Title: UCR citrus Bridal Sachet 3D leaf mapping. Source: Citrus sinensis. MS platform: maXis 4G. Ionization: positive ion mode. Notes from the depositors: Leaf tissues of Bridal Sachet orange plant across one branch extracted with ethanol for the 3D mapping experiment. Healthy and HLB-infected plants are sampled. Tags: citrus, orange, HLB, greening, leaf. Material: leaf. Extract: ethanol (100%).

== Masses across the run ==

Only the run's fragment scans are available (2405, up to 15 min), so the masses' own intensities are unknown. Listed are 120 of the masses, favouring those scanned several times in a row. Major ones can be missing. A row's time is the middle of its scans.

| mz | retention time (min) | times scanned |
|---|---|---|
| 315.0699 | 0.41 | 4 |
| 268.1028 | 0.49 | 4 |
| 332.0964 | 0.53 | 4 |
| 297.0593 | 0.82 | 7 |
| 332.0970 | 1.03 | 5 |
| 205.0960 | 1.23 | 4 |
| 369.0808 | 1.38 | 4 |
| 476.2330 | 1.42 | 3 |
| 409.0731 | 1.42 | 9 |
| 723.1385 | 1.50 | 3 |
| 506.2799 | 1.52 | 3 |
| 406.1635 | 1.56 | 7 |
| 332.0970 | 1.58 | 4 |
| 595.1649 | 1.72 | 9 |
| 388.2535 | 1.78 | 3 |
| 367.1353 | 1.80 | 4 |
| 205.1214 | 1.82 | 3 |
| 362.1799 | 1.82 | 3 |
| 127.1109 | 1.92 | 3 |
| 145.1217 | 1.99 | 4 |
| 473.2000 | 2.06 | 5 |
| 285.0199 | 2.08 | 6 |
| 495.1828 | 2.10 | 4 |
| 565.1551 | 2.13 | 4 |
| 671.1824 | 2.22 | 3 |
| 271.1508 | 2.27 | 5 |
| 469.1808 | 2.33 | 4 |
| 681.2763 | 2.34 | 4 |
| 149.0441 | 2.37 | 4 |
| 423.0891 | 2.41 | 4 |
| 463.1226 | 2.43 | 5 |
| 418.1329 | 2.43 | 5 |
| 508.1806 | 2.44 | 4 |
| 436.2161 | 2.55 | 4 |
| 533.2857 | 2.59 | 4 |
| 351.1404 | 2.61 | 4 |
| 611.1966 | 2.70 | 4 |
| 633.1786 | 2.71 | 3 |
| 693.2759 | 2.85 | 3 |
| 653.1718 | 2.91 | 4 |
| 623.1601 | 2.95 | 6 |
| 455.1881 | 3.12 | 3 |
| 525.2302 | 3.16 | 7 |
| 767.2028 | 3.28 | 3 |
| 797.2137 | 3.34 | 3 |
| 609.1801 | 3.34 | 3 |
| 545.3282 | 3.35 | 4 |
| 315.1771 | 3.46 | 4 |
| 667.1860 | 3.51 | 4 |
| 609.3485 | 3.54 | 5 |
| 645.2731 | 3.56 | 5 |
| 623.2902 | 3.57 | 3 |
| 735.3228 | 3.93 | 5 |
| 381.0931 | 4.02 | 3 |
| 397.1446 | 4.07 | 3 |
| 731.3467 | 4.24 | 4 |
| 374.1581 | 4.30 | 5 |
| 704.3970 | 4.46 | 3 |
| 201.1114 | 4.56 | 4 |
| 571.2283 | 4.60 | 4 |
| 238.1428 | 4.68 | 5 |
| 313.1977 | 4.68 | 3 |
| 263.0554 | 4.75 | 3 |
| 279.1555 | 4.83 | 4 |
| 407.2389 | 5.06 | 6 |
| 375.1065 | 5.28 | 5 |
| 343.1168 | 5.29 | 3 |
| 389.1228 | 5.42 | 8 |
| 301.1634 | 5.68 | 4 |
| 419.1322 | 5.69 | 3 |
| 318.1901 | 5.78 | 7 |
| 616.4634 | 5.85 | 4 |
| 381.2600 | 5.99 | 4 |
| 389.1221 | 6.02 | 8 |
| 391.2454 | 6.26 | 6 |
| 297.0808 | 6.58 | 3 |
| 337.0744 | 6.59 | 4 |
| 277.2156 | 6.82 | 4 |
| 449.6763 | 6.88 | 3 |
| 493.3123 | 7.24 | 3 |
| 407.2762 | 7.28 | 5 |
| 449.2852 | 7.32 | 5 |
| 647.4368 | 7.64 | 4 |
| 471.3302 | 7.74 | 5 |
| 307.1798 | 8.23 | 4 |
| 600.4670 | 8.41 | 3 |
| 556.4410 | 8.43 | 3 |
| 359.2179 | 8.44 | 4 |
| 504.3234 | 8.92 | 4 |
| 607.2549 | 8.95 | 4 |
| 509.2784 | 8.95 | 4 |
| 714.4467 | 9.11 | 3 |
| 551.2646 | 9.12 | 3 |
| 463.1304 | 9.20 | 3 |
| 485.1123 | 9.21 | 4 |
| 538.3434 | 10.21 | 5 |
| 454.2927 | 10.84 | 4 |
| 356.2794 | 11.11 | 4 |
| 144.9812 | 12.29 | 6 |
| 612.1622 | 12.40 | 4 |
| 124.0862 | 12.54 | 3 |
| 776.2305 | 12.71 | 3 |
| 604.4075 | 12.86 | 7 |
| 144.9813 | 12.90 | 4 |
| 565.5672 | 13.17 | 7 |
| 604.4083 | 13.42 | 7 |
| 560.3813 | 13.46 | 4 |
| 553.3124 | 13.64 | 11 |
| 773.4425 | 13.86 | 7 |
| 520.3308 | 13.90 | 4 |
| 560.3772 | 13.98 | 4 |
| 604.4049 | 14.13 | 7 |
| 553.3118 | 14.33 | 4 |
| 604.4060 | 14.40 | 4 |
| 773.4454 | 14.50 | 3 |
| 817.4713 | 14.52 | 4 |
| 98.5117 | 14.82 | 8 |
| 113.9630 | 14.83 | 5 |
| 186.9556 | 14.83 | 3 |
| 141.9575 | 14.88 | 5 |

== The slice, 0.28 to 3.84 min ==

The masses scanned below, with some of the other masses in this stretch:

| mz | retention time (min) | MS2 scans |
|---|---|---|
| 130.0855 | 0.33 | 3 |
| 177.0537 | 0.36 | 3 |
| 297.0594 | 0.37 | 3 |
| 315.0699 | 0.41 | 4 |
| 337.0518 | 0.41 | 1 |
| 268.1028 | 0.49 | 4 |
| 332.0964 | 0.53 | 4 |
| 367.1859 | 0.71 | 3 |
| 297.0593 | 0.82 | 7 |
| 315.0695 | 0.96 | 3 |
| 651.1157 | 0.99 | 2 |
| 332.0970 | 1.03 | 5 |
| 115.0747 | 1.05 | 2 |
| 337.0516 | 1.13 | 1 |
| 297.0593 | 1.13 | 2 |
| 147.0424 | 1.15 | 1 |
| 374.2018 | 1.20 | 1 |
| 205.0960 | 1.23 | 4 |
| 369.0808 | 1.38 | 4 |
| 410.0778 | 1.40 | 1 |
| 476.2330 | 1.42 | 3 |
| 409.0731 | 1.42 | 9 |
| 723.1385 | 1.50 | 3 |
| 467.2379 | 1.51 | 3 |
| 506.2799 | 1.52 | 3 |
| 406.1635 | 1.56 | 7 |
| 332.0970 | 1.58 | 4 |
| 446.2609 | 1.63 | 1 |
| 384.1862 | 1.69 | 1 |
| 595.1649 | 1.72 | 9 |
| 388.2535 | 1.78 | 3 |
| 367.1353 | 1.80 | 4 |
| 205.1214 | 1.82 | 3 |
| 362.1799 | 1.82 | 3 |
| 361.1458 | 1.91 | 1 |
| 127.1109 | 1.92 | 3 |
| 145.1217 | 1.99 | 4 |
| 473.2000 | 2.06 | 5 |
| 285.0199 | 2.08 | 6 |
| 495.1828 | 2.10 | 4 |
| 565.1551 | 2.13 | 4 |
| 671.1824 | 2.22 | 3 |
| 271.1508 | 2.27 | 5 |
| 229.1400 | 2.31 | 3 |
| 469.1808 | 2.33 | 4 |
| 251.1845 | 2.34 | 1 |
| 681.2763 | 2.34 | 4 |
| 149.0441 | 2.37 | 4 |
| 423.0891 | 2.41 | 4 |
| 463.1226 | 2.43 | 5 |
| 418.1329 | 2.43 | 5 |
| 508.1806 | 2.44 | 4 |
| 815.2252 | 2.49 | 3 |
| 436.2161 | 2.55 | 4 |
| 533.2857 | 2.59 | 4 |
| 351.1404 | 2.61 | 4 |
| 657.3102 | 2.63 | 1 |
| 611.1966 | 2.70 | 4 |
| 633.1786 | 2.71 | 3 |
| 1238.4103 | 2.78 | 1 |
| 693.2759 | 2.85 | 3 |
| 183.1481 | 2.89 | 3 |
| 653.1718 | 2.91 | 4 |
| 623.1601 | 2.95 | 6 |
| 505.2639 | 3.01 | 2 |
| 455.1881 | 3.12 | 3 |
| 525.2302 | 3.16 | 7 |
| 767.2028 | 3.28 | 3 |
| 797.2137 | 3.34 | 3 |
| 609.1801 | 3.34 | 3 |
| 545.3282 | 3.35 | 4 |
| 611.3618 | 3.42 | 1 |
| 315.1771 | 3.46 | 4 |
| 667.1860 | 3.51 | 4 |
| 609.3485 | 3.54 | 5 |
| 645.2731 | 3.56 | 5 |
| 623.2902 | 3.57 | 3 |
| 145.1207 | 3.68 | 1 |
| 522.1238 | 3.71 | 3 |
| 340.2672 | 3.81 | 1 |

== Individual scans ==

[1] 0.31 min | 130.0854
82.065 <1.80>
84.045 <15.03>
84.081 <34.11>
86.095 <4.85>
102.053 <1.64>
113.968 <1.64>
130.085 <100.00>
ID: Tentatively Pipecolic acid, O=C(O)C1CCCCN1 (C6H11NO2, [M+H]+).
Ranked candidates for C6H11NO2 [M+H]+: Pipecolic acid, O=C(O)C1CCCCN1 0.68; not listed 0.32
Annotated peaks: 82.065: C5H8N+ (loss of CH4O2); 84.045: C4H6NO+ (loss of C2H6O); 84.081: C5H10N+ (loss of CH2O2); 86.095: C5H12N+ (loss of CO2); 102.053: C4H8NO2+ (loss of C2H4); 130.085: precursor

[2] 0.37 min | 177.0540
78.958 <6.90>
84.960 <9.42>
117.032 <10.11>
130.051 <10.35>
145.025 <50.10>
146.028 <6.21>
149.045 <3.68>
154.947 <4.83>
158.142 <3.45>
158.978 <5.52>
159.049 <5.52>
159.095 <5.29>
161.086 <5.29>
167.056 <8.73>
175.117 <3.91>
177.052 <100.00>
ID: Tentative composition C10H9O3+.

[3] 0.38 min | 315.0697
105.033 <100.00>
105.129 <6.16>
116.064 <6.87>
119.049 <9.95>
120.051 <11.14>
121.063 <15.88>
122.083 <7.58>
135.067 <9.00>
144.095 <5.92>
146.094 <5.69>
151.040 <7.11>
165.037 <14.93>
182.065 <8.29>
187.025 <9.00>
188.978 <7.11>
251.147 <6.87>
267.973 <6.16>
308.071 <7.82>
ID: Tentative composition C14H11N4O5+. A better scan would help confirm this.
Annotated peaks: 105.033: C7H5O+; 119.049: C8H7O+; 135.067: C6H7N4+

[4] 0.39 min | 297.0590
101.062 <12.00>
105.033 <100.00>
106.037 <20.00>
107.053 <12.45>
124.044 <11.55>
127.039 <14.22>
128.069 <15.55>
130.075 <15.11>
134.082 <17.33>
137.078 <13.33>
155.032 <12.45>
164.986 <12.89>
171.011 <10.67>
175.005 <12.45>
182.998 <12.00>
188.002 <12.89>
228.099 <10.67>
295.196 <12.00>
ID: Tentative formulas, best first: C10H13F3N2O3P+, score 0.08. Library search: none.

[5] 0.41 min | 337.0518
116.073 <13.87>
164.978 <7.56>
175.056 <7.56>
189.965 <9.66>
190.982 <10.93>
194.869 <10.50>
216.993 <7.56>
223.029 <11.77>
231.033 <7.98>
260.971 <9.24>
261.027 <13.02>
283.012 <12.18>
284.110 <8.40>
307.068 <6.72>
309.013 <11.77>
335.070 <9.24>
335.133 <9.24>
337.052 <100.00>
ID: The ion is C13H14NaO9+. Another ion of the same compound would help confirm this.

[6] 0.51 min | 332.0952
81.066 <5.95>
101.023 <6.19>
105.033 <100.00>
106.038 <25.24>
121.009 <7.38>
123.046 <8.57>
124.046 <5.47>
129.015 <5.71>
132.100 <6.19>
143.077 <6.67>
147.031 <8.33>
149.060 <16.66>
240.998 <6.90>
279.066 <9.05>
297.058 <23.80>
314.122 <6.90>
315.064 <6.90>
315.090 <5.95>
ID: C13H18NO9+; most likely C13H14O9 as [M+NH4]+. No structure assigned. A better scan would help confirm this.
Ranked candidates for C13H14O9 [M+NH4]+: 2-benzoyloxy-3,4,5-trihydroxyhexanedioic acid, O=C(OC(C(=O)O)C(O)C(O)C(O)C(=O)O)c1ccccc1 0.28; not listed 0.72
Annotated peaks: 101.023: C4H5O3+; 105.033: C7H5O+; 149.060: C9H9O2+; 297.058: C13H13O8+ (loss of H2O + NH3)

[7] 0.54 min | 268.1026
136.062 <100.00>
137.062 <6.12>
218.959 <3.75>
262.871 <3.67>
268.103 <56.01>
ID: [M+H]+ of C10H13N5O4; a weak lead is Adenosine, Nc1ncnc2c1ncn2C1OC(CO)C(O)C1O or something close to it. A better scan would help confirm this.
Ranked candidates for C10H13N5O4 [M+H]+: Adenosine, Nc1ncnc2c1ncn2C1OC(CO)C(O)C1O 0.30; 4-(6-aminopurin-9-yl)-2-(hydroxymethyl)oxolane-3,4-diol, Nc1ncnc2c1ncn2C1(O)COC(CO)C1O 0.03; not listed 0.67
Annotated peaks: 136.062: C5H6N5+; 268.103: precursor

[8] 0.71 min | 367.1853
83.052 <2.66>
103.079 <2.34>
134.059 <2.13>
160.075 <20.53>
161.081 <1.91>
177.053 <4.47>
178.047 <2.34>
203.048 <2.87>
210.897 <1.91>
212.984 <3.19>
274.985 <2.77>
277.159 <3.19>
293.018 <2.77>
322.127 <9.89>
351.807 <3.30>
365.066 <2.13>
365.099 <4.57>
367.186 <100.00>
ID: C18H27N2O6+; most likely C18H26N2O6 as [M+H]+. No structure assigned. A better scan would help confirm this.
Ranked candidates for C18H26N2O6 [M+H]+: CN(C)CCc1c[nH]c2ccc(OC3OC(CO)C(O)C(O)C3O)cc12 0.48; CN(C)CCc1c[nH]c2cc(OC3OC(CO)C(O)C(O)C3O)ccc12 0.17; not listed 0.35
Annotated peaks: 134.059: C8H8NO+; 160.075: C10H10NO+; 161.081: C7H13O4+; 177.053: C10H9O3+; 322.127: C16H20NO6+ (loss of C2H7N); 367.186: precursor

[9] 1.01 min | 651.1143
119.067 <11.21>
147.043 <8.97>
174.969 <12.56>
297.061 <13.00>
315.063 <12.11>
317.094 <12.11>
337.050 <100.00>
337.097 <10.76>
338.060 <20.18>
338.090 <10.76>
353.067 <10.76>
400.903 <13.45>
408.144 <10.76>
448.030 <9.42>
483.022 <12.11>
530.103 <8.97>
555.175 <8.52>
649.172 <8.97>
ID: Tentative composition C26H28NaO18+. A better scan would help confirm this.
Annotated peaks: 297.061: C13H13O8+

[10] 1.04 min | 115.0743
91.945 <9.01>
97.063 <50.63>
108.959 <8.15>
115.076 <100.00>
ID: C6H11O2+; most likely C6H10O2 as [M+H]+. No structure assigned.
Ranked candidates for C6H10O2 [M+H]+: Gamma-Caprolactone, CCC1CCC(=O)O1 0.11; not listed 0.89
Annotated peaks: 97.063: C6H9O+ (loss of H2O); 115.076: precursor

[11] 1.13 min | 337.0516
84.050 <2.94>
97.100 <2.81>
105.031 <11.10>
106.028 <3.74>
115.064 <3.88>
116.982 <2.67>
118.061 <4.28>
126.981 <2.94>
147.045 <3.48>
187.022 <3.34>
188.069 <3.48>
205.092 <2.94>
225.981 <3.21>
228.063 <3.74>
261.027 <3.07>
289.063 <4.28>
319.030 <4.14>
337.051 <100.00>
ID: The ion is C13H14NaO9+. Another ion of the same compound would help confirm this.

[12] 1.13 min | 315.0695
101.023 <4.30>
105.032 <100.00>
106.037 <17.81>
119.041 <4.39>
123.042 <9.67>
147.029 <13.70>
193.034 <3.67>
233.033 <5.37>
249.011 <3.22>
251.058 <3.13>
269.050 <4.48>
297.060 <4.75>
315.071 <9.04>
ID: Tentative composition C13H15O9+. Another ion of the same compound would help confirm this.
Annotated peaks: 101.023: C4H5O3+; 105.032: C7H5O+; 147.029: C5H7O5+; 297.060: C13H13O8+ (loss of H2O); 315.071: precursor

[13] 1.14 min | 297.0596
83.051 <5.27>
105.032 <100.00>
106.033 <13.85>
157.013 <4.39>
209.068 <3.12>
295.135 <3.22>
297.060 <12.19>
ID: C13H13O8+; most likely C13H12O8 as [M+H]+. No structure assigned. A better scan would help confirm this.
Ranked candidates for C13H12O8 [M+H]+: 2-(2-benzoyloxy-2-oxoethyl)-2-hydroxybutanedioic acid, O=C(O)CC(O)(CC(=O)OC(=O)c1ccccc1)C(=O)O 0.08; 2-benzoyloxypropane-1,2,3-tricarboxylic acid, O=C(O)CC(CC(=O)O)(OC(=O)c1ccccc1)C(=O)O 0.05; not listed 0.87
Annotated peaks: 105.032: C7H5O+; 157.013: C6H5O5+; 297.060: precursor

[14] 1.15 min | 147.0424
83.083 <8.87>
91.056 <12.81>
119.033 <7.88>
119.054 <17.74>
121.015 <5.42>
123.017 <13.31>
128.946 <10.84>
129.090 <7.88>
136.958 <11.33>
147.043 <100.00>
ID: The ion is C9H7O2+. A better scan would help confirm this.

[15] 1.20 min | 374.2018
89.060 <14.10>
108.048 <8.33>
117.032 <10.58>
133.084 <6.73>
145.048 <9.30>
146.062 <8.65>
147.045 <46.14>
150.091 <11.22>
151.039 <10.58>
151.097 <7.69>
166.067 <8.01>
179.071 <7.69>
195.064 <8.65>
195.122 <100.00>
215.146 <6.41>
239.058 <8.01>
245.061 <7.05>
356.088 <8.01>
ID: [M+NH4]+ of C14H28O10; a weak lead is OCCOCCOCCOCCOC1OC(CO)C(O)C(O)C1O or something close to it. A better scan would help confirm this.
Annotated peaks: 89.060: C4H9O2+; 117.032: C8H5O+; 133.084: C6H13O3+; 145.048: C6H9O4+; 147.045: C9H7O2+; 150.091: C9H12NO+; 151.039: C8H7O3+; 151.097: C6H15O4+; 179.071: C10H11O3+; 195.064: C10H11O4+; 195.122: C8H19O5+

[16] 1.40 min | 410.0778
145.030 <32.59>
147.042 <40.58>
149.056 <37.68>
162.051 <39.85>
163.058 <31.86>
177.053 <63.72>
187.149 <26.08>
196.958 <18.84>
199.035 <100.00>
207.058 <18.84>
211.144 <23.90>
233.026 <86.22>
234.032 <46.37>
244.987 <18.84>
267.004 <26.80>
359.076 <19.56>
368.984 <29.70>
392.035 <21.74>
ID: Tentative composition C16H18NaO11+. What was isolated is the M+1 isotope of that ion.

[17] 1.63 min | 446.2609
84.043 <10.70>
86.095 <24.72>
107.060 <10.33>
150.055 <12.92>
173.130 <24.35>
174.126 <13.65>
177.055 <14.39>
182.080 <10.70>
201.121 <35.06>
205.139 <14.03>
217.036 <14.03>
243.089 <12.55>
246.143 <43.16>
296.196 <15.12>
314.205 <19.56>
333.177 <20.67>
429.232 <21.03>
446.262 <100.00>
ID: Tentative composition C19H36N5O7+. This spectrum alone may not be enough to confirm it.
Annotated peaks: 84.043: C4H6NO+; 86.095: C5H12N+; 107.060: C6H7N2+; 150.055: C8H8NO2+; 173.130: C13H17+; 174.126: C12H16N+; 177.055: C10H9O3+; 182.080: C9H12NO3+; 246.143: C10H20N3O4+; 296.196: C15H26N3O3+; 429.232: C19H33N4O7+ (loss of NH3); 446.262: precursor

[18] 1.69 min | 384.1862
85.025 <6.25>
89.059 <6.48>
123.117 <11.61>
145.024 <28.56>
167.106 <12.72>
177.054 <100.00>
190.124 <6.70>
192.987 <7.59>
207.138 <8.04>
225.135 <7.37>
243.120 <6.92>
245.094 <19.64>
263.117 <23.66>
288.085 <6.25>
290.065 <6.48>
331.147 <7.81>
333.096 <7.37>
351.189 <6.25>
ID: Fragments with one fitting formula: 123.117 C9H15+, 89.059 C4H9O2+. No formula scored well. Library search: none.

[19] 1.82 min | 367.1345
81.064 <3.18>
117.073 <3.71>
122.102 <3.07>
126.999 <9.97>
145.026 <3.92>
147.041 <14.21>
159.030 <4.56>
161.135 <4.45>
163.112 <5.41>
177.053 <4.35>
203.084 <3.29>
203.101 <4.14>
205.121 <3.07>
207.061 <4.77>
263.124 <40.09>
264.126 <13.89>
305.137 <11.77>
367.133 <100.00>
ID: Tentative composition C16H24NaO8+. A better scan would help confirm this.
Annotated peaks: 126.999: C3H4NaO4+; 145.026: C7H6NaO2+; 147.041: C7H8NaO2+; 163.112: C11H15O+; 205.121: C13H17O2+; 207.061: C9H12NaO4+; 305.137: C15H22NaO5+ (loss of CH2O3); 367.133: precursor

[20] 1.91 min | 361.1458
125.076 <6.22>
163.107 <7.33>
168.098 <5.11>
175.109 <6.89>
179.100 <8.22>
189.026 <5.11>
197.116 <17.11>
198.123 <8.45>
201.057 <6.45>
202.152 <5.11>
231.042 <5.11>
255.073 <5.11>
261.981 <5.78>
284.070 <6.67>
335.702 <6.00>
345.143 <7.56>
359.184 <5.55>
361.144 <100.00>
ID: The ion is C14H26NaO9+. Another ion of the same compound would help confirm this.

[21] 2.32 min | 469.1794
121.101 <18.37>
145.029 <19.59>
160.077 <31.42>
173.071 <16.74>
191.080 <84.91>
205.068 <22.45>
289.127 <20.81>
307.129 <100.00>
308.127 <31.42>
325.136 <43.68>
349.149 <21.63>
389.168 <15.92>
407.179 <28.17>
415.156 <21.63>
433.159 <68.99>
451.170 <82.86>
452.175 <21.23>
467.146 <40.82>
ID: Losses from the precursor: H2O to 451.170, 2 H2O to 433.159. Fragments with one fitting formula: 121.101 C9H13+. No formula scored well. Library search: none.

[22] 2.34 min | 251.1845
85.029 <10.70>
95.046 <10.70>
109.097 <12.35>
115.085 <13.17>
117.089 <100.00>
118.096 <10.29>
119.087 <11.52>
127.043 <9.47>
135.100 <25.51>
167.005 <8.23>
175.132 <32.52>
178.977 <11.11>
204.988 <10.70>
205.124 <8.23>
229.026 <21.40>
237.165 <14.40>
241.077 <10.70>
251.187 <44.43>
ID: C12H27O5+; most likely C12H26O5 as [M+H]+. No structure assigned. A better scan would help confirm this.
Ranked candidates for C12H26O5 [M+H]+: Tetrapropylene glycol, CC(O)COC(C)COC(C)COC(C)CO 0.13; CC(O)COC(C)COCC(C)OCC(C)O 0.03; not listed 0.84
Annotated peaks: 85.029: C4H5O2+; 117.089: C6H13O2+; 119.087: C9H11+; 135.100: C6H15O3+; 175.132: C9H19O3+ (loss of C3H8O2); 251.187: precursor

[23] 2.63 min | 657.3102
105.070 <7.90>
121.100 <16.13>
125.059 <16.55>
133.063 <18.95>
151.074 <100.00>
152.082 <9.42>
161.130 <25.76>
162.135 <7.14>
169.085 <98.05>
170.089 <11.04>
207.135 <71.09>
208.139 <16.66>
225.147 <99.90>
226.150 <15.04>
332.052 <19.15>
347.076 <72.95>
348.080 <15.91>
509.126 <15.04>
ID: Tentative composition C32H49O14+.
Annotated peaks: 105.070: C8H9+; 121.100: C9H13+; 125.059: C7H9O2+; 133.063: C9H9O+; 151.074: C9H11O2+; 161.130: C12H17+; 169.085: C9H13O3+; 225.147: C13H21O3+; 347.076: C17H15O8+

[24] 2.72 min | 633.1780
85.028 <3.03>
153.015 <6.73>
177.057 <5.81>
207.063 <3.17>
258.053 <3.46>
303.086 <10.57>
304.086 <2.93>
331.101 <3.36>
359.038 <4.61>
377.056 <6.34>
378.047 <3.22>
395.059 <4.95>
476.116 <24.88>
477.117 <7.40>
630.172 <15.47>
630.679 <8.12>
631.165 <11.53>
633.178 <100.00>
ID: Likely COc1cc(C2CC(=O)c3c(O)cc(OC4OC(CO)C(O)C(O)C4OC4OC(C)C(O)C(O)C4O)cc3O2)ccc1O or a close isomer (C28H34O15, [M+Na]+).
Annotated peaks: 85.028: C4H5O2+; 153.015: C5H6NaO4+; 303.086: C16H15O6+; 633.178: precursor

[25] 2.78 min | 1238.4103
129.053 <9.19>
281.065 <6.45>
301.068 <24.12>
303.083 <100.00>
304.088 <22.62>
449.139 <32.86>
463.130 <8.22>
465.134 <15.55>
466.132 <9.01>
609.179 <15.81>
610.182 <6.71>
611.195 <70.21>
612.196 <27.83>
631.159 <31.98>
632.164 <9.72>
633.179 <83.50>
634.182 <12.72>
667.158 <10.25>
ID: Elutes with scan 24, and together they fit one molecule, C28H34O15, as [M+Na]+ there and [2M+NH4]+ here. The ion is then C56H72NO30+.

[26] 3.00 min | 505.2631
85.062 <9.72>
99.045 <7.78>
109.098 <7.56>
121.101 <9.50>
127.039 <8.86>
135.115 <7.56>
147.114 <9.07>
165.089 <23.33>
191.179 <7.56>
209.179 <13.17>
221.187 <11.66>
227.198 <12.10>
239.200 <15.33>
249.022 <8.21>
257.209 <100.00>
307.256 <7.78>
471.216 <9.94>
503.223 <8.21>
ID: Tentative composition C24H41O11+. A better scan would help confirm this.
Annotated peaks: 99.045: C5H7O2+; 121.101: C9H13+; 127.039: C6H7O3+; 135.115: C10H15+; 165.089: C10H13O2+; 191.179: C14H23+; 221.187: C15H25O+; 227.198: C14H27O2+; 239.200: C15H27O2+; 249.022: C8H9O9+; 257.209: C15H29O3+; 471.216: C23H35O10+

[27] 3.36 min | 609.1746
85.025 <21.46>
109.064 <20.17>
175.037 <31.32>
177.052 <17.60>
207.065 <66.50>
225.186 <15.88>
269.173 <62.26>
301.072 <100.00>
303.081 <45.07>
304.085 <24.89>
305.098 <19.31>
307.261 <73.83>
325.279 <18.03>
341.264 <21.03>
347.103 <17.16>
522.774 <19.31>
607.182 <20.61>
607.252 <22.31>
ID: The ion is C28H33O15+. A better scan would help confirm this.
Annotated peaks: 109.064: C7H9O+; 175.037: C10H7O3+; 207.065: C11H11O4+; 225.186: C14H25O2+; 269.173: C15H25O4+; 301.072: C16H13O6+; 305.098: C23H13O+

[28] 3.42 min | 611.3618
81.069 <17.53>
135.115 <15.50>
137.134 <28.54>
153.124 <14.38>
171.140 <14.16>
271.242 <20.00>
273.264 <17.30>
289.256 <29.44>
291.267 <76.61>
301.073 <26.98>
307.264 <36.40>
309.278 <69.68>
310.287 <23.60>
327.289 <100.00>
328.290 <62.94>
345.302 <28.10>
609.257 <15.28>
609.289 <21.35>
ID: No formula scored well. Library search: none.

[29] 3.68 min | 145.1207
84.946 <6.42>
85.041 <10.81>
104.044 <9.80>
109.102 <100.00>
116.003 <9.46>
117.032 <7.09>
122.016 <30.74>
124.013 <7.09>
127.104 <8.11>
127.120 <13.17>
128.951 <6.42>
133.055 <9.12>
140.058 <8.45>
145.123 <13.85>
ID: C8H17O2+; most likely C8H16O2 as [M+H]+. No structure assigned. A better scan would help confirm this.
Annotated peaks: 109.102: C8H13+ (loss of 2 H2O); 145.123: precursor

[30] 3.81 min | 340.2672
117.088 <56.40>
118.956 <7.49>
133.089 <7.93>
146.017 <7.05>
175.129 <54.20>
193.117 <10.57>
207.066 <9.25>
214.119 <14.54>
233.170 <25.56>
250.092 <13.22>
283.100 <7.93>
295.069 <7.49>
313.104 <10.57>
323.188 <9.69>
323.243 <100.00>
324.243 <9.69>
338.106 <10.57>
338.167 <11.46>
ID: The ion is C16H38NO6+. A better scan would help confirm this. Some main peaks are unassigned, so the spectrum may be mixed.

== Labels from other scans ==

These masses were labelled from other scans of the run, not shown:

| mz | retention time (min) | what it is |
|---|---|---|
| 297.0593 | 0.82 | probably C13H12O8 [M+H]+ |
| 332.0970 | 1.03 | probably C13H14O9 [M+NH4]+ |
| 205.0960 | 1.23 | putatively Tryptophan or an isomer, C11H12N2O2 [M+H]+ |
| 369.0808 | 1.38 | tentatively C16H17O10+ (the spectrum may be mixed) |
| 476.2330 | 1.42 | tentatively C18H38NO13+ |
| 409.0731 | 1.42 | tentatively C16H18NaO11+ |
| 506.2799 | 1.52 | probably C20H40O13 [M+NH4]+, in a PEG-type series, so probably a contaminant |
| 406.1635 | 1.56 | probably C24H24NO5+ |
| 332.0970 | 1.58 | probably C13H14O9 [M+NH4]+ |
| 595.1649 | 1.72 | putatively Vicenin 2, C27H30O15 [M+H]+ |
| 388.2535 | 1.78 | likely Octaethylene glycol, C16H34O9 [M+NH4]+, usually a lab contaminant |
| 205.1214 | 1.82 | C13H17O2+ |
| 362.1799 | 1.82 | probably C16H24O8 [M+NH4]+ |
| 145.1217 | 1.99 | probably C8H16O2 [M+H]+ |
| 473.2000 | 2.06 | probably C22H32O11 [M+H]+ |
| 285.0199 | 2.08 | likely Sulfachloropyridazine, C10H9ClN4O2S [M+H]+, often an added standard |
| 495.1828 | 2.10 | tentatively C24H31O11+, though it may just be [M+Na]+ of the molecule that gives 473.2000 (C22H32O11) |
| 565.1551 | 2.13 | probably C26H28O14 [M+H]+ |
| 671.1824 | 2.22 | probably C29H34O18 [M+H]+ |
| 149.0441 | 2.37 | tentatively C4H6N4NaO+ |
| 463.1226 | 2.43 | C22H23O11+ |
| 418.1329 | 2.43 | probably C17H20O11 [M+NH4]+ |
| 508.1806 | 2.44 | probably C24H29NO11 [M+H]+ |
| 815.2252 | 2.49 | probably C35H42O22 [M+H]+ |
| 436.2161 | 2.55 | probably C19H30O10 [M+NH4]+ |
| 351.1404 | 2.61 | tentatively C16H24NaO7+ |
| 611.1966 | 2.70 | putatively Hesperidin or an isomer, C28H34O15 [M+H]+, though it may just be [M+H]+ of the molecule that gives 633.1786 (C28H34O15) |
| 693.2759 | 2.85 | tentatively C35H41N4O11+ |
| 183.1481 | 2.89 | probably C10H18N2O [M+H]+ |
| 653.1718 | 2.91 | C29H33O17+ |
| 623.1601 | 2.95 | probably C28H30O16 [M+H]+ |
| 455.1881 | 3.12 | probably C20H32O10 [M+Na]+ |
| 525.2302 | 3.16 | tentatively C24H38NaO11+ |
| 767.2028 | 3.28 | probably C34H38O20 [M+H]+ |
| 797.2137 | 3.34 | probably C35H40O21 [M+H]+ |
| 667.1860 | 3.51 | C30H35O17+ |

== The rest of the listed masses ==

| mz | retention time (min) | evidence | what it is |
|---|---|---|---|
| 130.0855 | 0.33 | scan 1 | tentatively Pipecolic acid, C6H11NO2 [M+H]+ |
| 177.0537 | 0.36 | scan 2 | tentatively C10H9O3+ |
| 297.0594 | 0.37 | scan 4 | no label |
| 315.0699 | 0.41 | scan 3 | tentatively C14H11N4O5+ |
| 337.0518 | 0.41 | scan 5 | probably C13H14NaO9+ |
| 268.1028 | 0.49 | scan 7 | tentatively Adenosine or an isomer, C10H13N5O4 [M+H]+ |
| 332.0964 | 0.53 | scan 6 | probably C13H14O9 [M+NH4]+ |
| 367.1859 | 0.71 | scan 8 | probably C18H26N2O6 [M+H]+ |
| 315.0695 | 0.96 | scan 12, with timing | probably [M+H]+ of the molecule that gives 332.0970 (C13H14O9) |
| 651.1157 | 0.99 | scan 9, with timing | probably [2M+Na]+ of the molecule that gives 332.0970 (C13H14O9) |
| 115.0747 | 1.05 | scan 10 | probably C6H10O2 [M+H]+ |
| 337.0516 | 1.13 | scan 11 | probably C13H14NaO9+ |
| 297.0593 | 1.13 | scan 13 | probably C13H12O8 [M+H]+ |
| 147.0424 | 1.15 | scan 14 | probably C9H7O2+ |
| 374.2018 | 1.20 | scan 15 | tentatively OCCOCCOCCOCCOC1OC(CO)C(O)C(O)C1O or an isomer, C14H28O10 [M+NH4]+, usually a lab contaminant |
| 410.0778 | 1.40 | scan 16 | perhaps an isotope peak of C16H18NaO11+ |
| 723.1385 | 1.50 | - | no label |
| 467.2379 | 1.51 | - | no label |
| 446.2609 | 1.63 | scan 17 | tentatively C19H36N5O7+ |
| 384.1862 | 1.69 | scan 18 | no label |
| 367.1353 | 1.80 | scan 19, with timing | probably [M+Na]+ of the molecule that gives 362.1799 (C16H24O8) |
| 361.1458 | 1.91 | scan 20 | probably C14H26NaO9+ |
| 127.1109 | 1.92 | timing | probably [M+H-H2O]+ of the molecule that gives 145.1217 (C8H16O2) |
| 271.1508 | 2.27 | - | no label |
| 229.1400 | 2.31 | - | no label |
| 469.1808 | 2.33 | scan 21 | no label |
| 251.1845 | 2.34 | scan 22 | probably C12H26O5 [M+H]+ |
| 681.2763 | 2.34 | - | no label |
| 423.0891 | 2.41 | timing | probably [M+Na]+ of the molecule that gives 418.1329 (C17H20O11) |
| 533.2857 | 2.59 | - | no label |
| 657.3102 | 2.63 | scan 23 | tentatively C32H49O14+ |
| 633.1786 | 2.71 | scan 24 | likely COc1cc(C2CC(=O)c3c(O)cc(OC4OC(CO)C(O)C(O)C4OC4OC(C)C(O)C(O)C4O)cc3O2)ccc1O or an isomer, C28H34O15 [M+Na]+ |
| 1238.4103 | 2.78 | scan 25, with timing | probably [2M+NH4]+ of the molecule that gives 633.1786 (C28H34O15) |
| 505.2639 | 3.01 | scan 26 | tentatively C24H41O11+ |
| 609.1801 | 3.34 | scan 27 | probably C28H33O15+ |
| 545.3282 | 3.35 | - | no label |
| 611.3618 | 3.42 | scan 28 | no label |
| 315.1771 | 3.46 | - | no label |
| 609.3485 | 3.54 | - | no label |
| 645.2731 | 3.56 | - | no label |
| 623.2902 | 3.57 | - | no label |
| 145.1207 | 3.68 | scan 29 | probably C8H16O2 [M+H]+ |
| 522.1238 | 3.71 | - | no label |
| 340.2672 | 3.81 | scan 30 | probably C16H38NO6+ (the spectrum may be mixed) |

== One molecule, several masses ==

- At 1.03 min, 3 masses probably come from one molecule, C13H14O9: 332.0970 [M+NH4]+, 315.0695 [M+H]+ and 651.1157 [2M+Na]+.
- At 1.82 min, 2 masses probably come from one molecule, C16H24O8: 362.1799 [M+NH4]+ and 367.1353 [M+Na]+.
- At 1.99 min, 2 masses probably come from one molecule, C8H16O2: 145.1217 [M+H]+ and 127.1109 [M+H-H2O]+.
- At 2.43 min, 2 masses probably come from one molecule, C17H20O11: 418.1329 [M+NH4]+ and 423.0891 [M+Na]+.
- At 2.71 min, 2 masses probably come from one molecule, likely COc1cc(C2CC(=O)c3c(O)cc(OC4OC(CO)C(O)C(O)C4OC4OC(C)C(O)C(O)C4O)cc3O2)ccc1O or an isomer (C28H34O15): 633.1786 [M+Na]+ and 1238.4103 [2M+NH4]+.